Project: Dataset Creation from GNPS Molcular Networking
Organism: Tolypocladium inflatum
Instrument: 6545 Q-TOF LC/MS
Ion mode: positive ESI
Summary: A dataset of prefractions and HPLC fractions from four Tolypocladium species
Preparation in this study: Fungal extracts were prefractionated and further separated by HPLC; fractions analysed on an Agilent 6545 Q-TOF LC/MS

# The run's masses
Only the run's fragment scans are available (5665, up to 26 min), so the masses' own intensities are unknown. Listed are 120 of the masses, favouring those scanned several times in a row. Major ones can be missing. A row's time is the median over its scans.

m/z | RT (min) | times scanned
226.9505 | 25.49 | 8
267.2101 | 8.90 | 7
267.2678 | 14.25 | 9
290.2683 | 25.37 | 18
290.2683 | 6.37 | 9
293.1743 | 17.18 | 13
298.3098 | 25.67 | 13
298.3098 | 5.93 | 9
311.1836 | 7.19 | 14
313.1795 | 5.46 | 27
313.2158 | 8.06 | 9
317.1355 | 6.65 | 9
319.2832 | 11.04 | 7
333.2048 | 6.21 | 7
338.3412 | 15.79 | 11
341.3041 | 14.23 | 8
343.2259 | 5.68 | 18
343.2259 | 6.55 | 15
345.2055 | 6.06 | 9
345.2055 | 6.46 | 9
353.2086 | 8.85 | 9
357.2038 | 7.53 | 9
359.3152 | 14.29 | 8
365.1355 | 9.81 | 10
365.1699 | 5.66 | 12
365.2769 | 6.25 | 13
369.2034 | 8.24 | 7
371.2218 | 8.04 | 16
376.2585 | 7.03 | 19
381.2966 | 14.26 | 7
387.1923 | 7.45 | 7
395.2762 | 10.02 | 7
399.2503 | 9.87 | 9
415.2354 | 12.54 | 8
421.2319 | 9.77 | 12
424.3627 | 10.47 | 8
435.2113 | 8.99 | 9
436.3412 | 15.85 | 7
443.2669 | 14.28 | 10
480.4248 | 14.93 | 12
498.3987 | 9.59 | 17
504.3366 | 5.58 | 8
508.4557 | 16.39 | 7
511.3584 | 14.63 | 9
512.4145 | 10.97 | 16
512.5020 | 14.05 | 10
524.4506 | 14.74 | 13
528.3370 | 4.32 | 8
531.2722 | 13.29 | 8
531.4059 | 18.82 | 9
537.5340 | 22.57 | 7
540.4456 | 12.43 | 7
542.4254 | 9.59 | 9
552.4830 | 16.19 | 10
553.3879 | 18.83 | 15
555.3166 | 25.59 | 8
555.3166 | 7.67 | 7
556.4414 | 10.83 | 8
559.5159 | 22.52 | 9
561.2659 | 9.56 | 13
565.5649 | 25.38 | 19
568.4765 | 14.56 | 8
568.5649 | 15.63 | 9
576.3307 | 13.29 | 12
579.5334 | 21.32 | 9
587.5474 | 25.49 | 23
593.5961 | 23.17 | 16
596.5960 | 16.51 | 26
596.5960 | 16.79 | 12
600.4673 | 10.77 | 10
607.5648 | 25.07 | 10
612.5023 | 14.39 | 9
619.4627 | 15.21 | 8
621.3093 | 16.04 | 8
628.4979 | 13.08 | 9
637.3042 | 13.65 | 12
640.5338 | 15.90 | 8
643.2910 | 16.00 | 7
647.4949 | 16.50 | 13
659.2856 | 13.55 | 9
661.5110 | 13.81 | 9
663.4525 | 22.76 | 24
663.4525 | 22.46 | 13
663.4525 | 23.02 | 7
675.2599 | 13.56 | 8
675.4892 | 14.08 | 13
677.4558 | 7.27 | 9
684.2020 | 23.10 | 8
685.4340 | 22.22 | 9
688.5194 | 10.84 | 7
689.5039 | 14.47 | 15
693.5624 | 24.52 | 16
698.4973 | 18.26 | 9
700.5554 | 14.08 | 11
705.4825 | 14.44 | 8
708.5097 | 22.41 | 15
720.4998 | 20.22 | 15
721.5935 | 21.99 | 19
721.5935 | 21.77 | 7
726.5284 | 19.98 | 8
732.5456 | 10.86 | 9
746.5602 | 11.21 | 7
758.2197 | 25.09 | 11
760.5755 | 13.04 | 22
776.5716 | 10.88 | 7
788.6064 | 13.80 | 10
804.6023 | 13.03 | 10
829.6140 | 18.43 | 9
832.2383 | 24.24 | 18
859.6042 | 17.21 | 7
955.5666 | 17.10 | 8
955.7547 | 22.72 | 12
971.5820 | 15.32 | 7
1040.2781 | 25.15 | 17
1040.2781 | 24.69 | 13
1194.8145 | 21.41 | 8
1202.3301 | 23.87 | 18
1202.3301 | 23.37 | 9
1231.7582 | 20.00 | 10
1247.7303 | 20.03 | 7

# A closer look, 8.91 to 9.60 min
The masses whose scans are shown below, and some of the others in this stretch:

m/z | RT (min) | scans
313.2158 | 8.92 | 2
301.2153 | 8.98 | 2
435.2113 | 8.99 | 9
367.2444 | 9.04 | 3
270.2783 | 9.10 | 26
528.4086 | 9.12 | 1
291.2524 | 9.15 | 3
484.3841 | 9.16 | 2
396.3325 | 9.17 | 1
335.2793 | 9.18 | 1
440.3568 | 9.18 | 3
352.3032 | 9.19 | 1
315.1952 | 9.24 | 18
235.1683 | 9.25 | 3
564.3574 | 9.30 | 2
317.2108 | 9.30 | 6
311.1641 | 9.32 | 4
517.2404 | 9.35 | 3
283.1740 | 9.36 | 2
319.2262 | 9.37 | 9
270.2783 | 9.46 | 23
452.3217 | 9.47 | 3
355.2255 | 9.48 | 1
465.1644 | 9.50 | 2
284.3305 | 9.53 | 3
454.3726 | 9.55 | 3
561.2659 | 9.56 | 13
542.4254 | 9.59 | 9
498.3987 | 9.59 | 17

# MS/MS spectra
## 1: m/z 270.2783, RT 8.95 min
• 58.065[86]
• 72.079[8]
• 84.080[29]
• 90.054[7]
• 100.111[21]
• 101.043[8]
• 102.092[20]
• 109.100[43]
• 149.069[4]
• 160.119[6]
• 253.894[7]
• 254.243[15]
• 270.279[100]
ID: Best ion formula, uncertain: C17H36NO+. (p = 0.79)

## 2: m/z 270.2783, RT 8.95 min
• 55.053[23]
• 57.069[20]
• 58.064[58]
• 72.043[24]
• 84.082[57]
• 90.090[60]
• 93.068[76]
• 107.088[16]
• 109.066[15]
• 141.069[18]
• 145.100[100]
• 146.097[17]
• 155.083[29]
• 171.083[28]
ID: Composition C17H36NO+; not identified further. A better scan would help confirm this.

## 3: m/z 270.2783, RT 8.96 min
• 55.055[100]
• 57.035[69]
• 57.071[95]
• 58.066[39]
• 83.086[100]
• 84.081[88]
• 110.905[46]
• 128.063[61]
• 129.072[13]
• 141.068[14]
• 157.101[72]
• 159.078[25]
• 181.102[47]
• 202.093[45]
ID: Best ion formula, uncertain: C17H36NO+.

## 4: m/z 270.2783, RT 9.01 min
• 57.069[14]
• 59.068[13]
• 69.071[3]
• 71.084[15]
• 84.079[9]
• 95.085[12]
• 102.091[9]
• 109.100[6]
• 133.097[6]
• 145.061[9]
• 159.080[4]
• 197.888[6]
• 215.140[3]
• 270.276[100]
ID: By mass alone: 57.069 C4H9+.

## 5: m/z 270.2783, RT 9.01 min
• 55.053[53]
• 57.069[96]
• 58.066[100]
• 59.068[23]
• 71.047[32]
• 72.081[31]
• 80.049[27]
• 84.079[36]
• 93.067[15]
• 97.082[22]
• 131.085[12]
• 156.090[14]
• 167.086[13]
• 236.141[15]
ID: Composition C17H36NO+; not identified further.

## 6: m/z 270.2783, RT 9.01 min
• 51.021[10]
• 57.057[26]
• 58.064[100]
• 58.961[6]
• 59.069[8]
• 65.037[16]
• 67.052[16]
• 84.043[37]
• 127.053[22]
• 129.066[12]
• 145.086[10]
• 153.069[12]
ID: Composition C17H36NO+; not identified further. A better scan would help confirm this. (p = 0.98)

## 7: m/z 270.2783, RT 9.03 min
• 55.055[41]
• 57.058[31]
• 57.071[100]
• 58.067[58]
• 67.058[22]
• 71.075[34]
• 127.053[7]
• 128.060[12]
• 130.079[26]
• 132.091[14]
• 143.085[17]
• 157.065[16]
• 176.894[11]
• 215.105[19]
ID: Composition C17H36NO+; not identified further. A better scan would help confirm this.

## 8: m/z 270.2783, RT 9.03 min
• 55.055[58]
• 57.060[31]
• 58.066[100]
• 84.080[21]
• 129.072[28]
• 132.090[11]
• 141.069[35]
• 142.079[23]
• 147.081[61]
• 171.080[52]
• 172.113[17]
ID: Composition C17H36NO+; not identified further. A better scan would help confirm this.

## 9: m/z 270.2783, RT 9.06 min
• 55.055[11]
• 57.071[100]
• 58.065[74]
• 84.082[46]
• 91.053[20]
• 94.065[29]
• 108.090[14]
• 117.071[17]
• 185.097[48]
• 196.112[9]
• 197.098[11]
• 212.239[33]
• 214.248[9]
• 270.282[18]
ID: Best ion formula, uncertain: C17H36NO+.

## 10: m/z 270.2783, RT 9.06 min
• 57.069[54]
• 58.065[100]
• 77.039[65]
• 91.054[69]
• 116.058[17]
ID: Best ion formula, uncertain: C17H36NO+. A better scan would help confirm this.

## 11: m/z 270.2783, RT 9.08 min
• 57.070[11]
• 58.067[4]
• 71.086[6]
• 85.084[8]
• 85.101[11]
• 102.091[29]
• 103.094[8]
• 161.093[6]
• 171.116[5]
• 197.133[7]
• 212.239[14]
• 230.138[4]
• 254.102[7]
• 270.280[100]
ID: Best ion formula, uncertain: C17H36NO+.

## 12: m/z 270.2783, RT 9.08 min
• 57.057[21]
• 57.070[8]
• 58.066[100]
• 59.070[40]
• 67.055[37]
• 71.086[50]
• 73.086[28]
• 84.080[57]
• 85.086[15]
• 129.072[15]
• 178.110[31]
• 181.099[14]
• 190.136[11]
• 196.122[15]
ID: Best ion formula, uncertain: C17H36NO+.

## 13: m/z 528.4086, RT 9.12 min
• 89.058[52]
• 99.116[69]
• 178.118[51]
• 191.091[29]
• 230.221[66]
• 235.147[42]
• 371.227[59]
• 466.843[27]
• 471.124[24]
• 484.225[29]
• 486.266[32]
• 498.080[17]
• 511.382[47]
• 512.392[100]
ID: Precursor loses NH3 to 511.382. By mass alone: 99.116 C7H15+.

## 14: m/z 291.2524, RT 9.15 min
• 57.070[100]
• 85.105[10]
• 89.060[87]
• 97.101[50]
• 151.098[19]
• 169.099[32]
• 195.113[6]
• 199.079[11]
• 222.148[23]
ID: C16H35O4+; most likely C16H34O4 as [M+H]+. No structure assigned. (p = 0.88).
Possible structures for C16H34O4 [M+H]+ (probability): 22% 2-[2-(2-decoxyethoxy)ethoxy]ethanol, CCCCCCCCCCOCCOCCOCCO; 78% not listed

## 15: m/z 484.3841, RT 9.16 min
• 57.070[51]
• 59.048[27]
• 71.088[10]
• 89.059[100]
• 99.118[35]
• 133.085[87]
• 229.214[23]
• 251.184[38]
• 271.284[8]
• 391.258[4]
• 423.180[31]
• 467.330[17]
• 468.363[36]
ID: C24H54NO8+; most likely C24H50O8 as [M+NH4]+. No structure assigned. (p = 0.74).
Possible structures for C24H50O8 [M+NH4]+ (probability): 46% CCCCCCCCCCOCCOCCOCCOCCOCCOCCOCCO; 54% not listed

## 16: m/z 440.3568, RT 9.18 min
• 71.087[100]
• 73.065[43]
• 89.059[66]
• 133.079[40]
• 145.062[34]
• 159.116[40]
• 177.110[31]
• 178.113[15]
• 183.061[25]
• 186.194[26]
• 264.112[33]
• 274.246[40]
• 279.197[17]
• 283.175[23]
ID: Best ion formula, uncertain: C22H50NO7+. A better scan would help confirm this.

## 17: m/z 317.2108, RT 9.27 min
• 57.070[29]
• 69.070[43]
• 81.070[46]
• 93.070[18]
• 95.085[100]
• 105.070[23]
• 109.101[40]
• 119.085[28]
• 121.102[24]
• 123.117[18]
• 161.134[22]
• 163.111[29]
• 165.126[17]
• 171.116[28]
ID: C20H29O3+; most likely C20H28O3 as [M+H]+. No structure assigned. (p = 0.91).
Possible structures for C20H28O3 [M+H]+ (probability): 6% Pisiferic acid, CC(C)c1cc2c(cc1O)C1(C(=O)O)CCCC(C)(C)C1CC2; 5% hydroxyretinoate, CC(C=CC1=C(C)C(O)CCC1(C)C)=CC=CC(C)=CC(=O)O; 5% C=CC1(C)CC2CCC3C(C)(C(=O)O)CCCC3(C)C2=CC1=O; 84% not listed

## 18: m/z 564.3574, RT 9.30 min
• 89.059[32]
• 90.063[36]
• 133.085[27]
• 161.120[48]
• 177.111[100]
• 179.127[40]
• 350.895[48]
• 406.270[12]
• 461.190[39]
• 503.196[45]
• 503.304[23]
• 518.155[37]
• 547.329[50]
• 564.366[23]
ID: Best ion formula, uncertain: C24H54NO13+. (p = 0.74)

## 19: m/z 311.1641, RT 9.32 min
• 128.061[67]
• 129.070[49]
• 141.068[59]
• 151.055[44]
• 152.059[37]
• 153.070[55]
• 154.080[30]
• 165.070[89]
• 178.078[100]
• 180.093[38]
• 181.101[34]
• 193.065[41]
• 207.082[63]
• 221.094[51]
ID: Composition C20H23O3+; not identified further. (p = 0.99)

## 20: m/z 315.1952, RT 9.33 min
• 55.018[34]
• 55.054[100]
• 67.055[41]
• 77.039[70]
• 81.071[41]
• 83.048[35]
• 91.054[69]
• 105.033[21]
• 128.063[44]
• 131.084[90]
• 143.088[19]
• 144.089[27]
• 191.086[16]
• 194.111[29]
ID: Composition C20H27O3+; not identified further. (p = 0.97)

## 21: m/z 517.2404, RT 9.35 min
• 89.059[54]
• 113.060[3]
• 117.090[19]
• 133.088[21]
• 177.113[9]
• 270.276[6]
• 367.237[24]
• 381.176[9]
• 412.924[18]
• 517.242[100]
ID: By mass alone: 113.060 C6H9O2+, 89.059 C4H9O2+.

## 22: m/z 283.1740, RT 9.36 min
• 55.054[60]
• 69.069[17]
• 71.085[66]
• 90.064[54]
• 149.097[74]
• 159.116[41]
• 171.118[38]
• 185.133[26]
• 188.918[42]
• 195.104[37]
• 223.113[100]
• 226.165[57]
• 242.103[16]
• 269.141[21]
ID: By mass alone: 149.097 C10H13O+, 71.085 C5H11+, 69.069 C5H9+, 55.054 C4H7+.

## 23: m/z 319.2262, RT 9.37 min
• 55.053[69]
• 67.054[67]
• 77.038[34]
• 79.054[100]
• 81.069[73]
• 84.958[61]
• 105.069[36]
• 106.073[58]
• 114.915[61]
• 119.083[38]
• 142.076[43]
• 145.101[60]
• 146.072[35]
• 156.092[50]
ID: Composition C20H31O3+; not identified further. (p = 0.99) Likely class: Fatty Acyls.

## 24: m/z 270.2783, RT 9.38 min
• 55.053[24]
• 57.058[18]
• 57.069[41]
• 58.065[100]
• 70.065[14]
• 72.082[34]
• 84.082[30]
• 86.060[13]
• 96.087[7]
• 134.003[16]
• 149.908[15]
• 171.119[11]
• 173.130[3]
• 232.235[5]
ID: Composition C17H36NO+; not identified further. (p = 1.00)

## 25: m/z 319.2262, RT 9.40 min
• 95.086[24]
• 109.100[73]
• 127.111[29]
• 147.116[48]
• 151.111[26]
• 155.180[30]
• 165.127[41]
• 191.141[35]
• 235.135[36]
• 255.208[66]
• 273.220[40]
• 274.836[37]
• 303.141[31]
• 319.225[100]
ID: Composition C20H31O3+; not identified further. (p = 0.96)

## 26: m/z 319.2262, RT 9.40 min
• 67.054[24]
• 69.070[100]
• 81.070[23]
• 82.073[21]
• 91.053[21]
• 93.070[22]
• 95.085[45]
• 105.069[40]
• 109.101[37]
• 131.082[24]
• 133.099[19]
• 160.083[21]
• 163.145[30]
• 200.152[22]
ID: Composition C20H31O3+; not identified further. (p = 1.00)

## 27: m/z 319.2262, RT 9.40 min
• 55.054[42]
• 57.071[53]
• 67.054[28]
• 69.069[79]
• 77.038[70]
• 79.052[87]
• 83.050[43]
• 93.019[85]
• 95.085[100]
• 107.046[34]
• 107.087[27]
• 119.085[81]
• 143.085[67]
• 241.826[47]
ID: Composition C20H31O3+; not identified further. (p = 0.98)

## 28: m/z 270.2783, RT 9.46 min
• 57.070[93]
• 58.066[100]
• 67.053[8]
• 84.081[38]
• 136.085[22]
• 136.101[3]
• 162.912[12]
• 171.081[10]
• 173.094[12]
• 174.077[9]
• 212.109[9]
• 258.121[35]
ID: Composition C17H36NO+; not identified further. (p = 1.00)

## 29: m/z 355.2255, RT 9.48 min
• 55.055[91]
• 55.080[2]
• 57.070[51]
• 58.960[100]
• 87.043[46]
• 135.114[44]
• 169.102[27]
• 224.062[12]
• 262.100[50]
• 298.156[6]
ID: By mass alone: 87.043 C4H7O2+, 57.070 C4H9+, 55.055 C4H7+.

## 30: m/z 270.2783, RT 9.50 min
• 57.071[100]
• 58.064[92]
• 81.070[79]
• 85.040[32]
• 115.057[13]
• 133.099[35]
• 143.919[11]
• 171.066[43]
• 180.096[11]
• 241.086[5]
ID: Best ion formula, uncertain: C17H36NO+. A better scan would help confirm this. Much of the strong signal is not assigned to this ion.

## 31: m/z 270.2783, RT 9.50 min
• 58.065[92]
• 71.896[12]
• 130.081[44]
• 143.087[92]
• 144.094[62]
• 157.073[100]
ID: Composition C17H36NO+; not identified further. A better scan would help confirm this. Much of the strong signal is not assigned to this ion.

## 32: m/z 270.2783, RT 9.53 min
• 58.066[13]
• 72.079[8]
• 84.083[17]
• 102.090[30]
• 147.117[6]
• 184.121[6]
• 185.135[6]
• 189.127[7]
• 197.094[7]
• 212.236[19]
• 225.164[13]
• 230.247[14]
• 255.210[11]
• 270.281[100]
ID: By mass alone: 58.066 C3H8N+.

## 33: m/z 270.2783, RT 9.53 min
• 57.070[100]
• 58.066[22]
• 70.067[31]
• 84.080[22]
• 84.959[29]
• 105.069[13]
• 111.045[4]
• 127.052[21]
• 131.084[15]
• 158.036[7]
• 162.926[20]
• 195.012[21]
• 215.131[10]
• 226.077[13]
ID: Best ion formula, uncertain: C17H36NO+.

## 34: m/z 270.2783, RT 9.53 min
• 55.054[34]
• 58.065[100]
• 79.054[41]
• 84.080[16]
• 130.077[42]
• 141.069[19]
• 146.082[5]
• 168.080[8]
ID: Composition C17H36NO+; not identified further. A better scan would help confirm this. (p = 0.98)

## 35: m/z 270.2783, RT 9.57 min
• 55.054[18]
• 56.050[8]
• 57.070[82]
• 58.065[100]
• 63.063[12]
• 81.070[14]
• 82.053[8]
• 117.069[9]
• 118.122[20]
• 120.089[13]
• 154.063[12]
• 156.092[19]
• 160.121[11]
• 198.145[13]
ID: Composition C17H36NO+; not identified further. (p = 0.90)

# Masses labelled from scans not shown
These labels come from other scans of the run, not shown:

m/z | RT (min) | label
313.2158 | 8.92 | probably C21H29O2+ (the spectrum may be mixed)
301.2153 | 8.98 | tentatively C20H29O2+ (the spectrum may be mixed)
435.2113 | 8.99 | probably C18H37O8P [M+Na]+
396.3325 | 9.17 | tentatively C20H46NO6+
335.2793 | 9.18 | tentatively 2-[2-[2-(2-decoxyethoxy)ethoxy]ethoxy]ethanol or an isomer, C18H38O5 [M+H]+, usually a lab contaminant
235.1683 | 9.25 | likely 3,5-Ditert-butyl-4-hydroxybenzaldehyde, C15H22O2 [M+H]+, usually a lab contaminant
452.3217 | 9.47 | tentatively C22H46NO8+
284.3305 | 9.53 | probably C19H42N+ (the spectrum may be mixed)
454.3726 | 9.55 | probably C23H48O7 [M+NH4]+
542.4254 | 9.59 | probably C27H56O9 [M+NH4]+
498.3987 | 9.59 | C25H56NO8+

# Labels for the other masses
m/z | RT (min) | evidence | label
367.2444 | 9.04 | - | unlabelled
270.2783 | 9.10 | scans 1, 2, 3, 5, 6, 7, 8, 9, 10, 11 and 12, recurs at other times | tentatively C17H36NO+ (perhaps background, or a peak's tail)
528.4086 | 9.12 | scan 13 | unlabelled
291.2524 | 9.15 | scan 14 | probably C16H34O4 [M+H]+
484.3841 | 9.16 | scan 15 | probably C24H50O8 [M+NH4]+
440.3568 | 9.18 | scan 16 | tentatively C22H50NO7+
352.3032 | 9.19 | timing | probably [M+NH4]+ of the molecule that gives 335.2793 (C18H38O5), usually a lab contaminant
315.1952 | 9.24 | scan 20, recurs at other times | C20H27O3+ (perhaps background, or a peak's tail)
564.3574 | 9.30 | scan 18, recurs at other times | tentatively C24H54NO13+ (perhaps background, or a peak's tail)
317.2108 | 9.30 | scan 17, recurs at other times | probably C20H28O3 [M+H]+ (perhaps background, or a peak's tail)
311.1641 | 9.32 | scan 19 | C20H23O3+
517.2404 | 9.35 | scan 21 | unlabelled
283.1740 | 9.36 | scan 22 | unlabelled
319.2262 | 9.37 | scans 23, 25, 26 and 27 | C20H31O3+
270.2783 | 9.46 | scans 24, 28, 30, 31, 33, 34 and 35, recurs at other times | C17H36NO+ (perhaps background, or a peak's tail)
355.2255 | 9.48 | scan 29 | unlabelled
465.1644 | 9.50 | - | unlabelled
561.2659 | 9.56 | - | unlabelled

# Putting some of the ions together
- At 9.18 min, 2 masses probably come from one molecule, tentatively 2-[2-[2-(2-decoxyethoxy)ethoxy]ethoxy]ethanol or an isomer (C18H38O5), usually a lab contaminant: 335.2793 [M+H]+ and 352.3032 [M+NH4]+.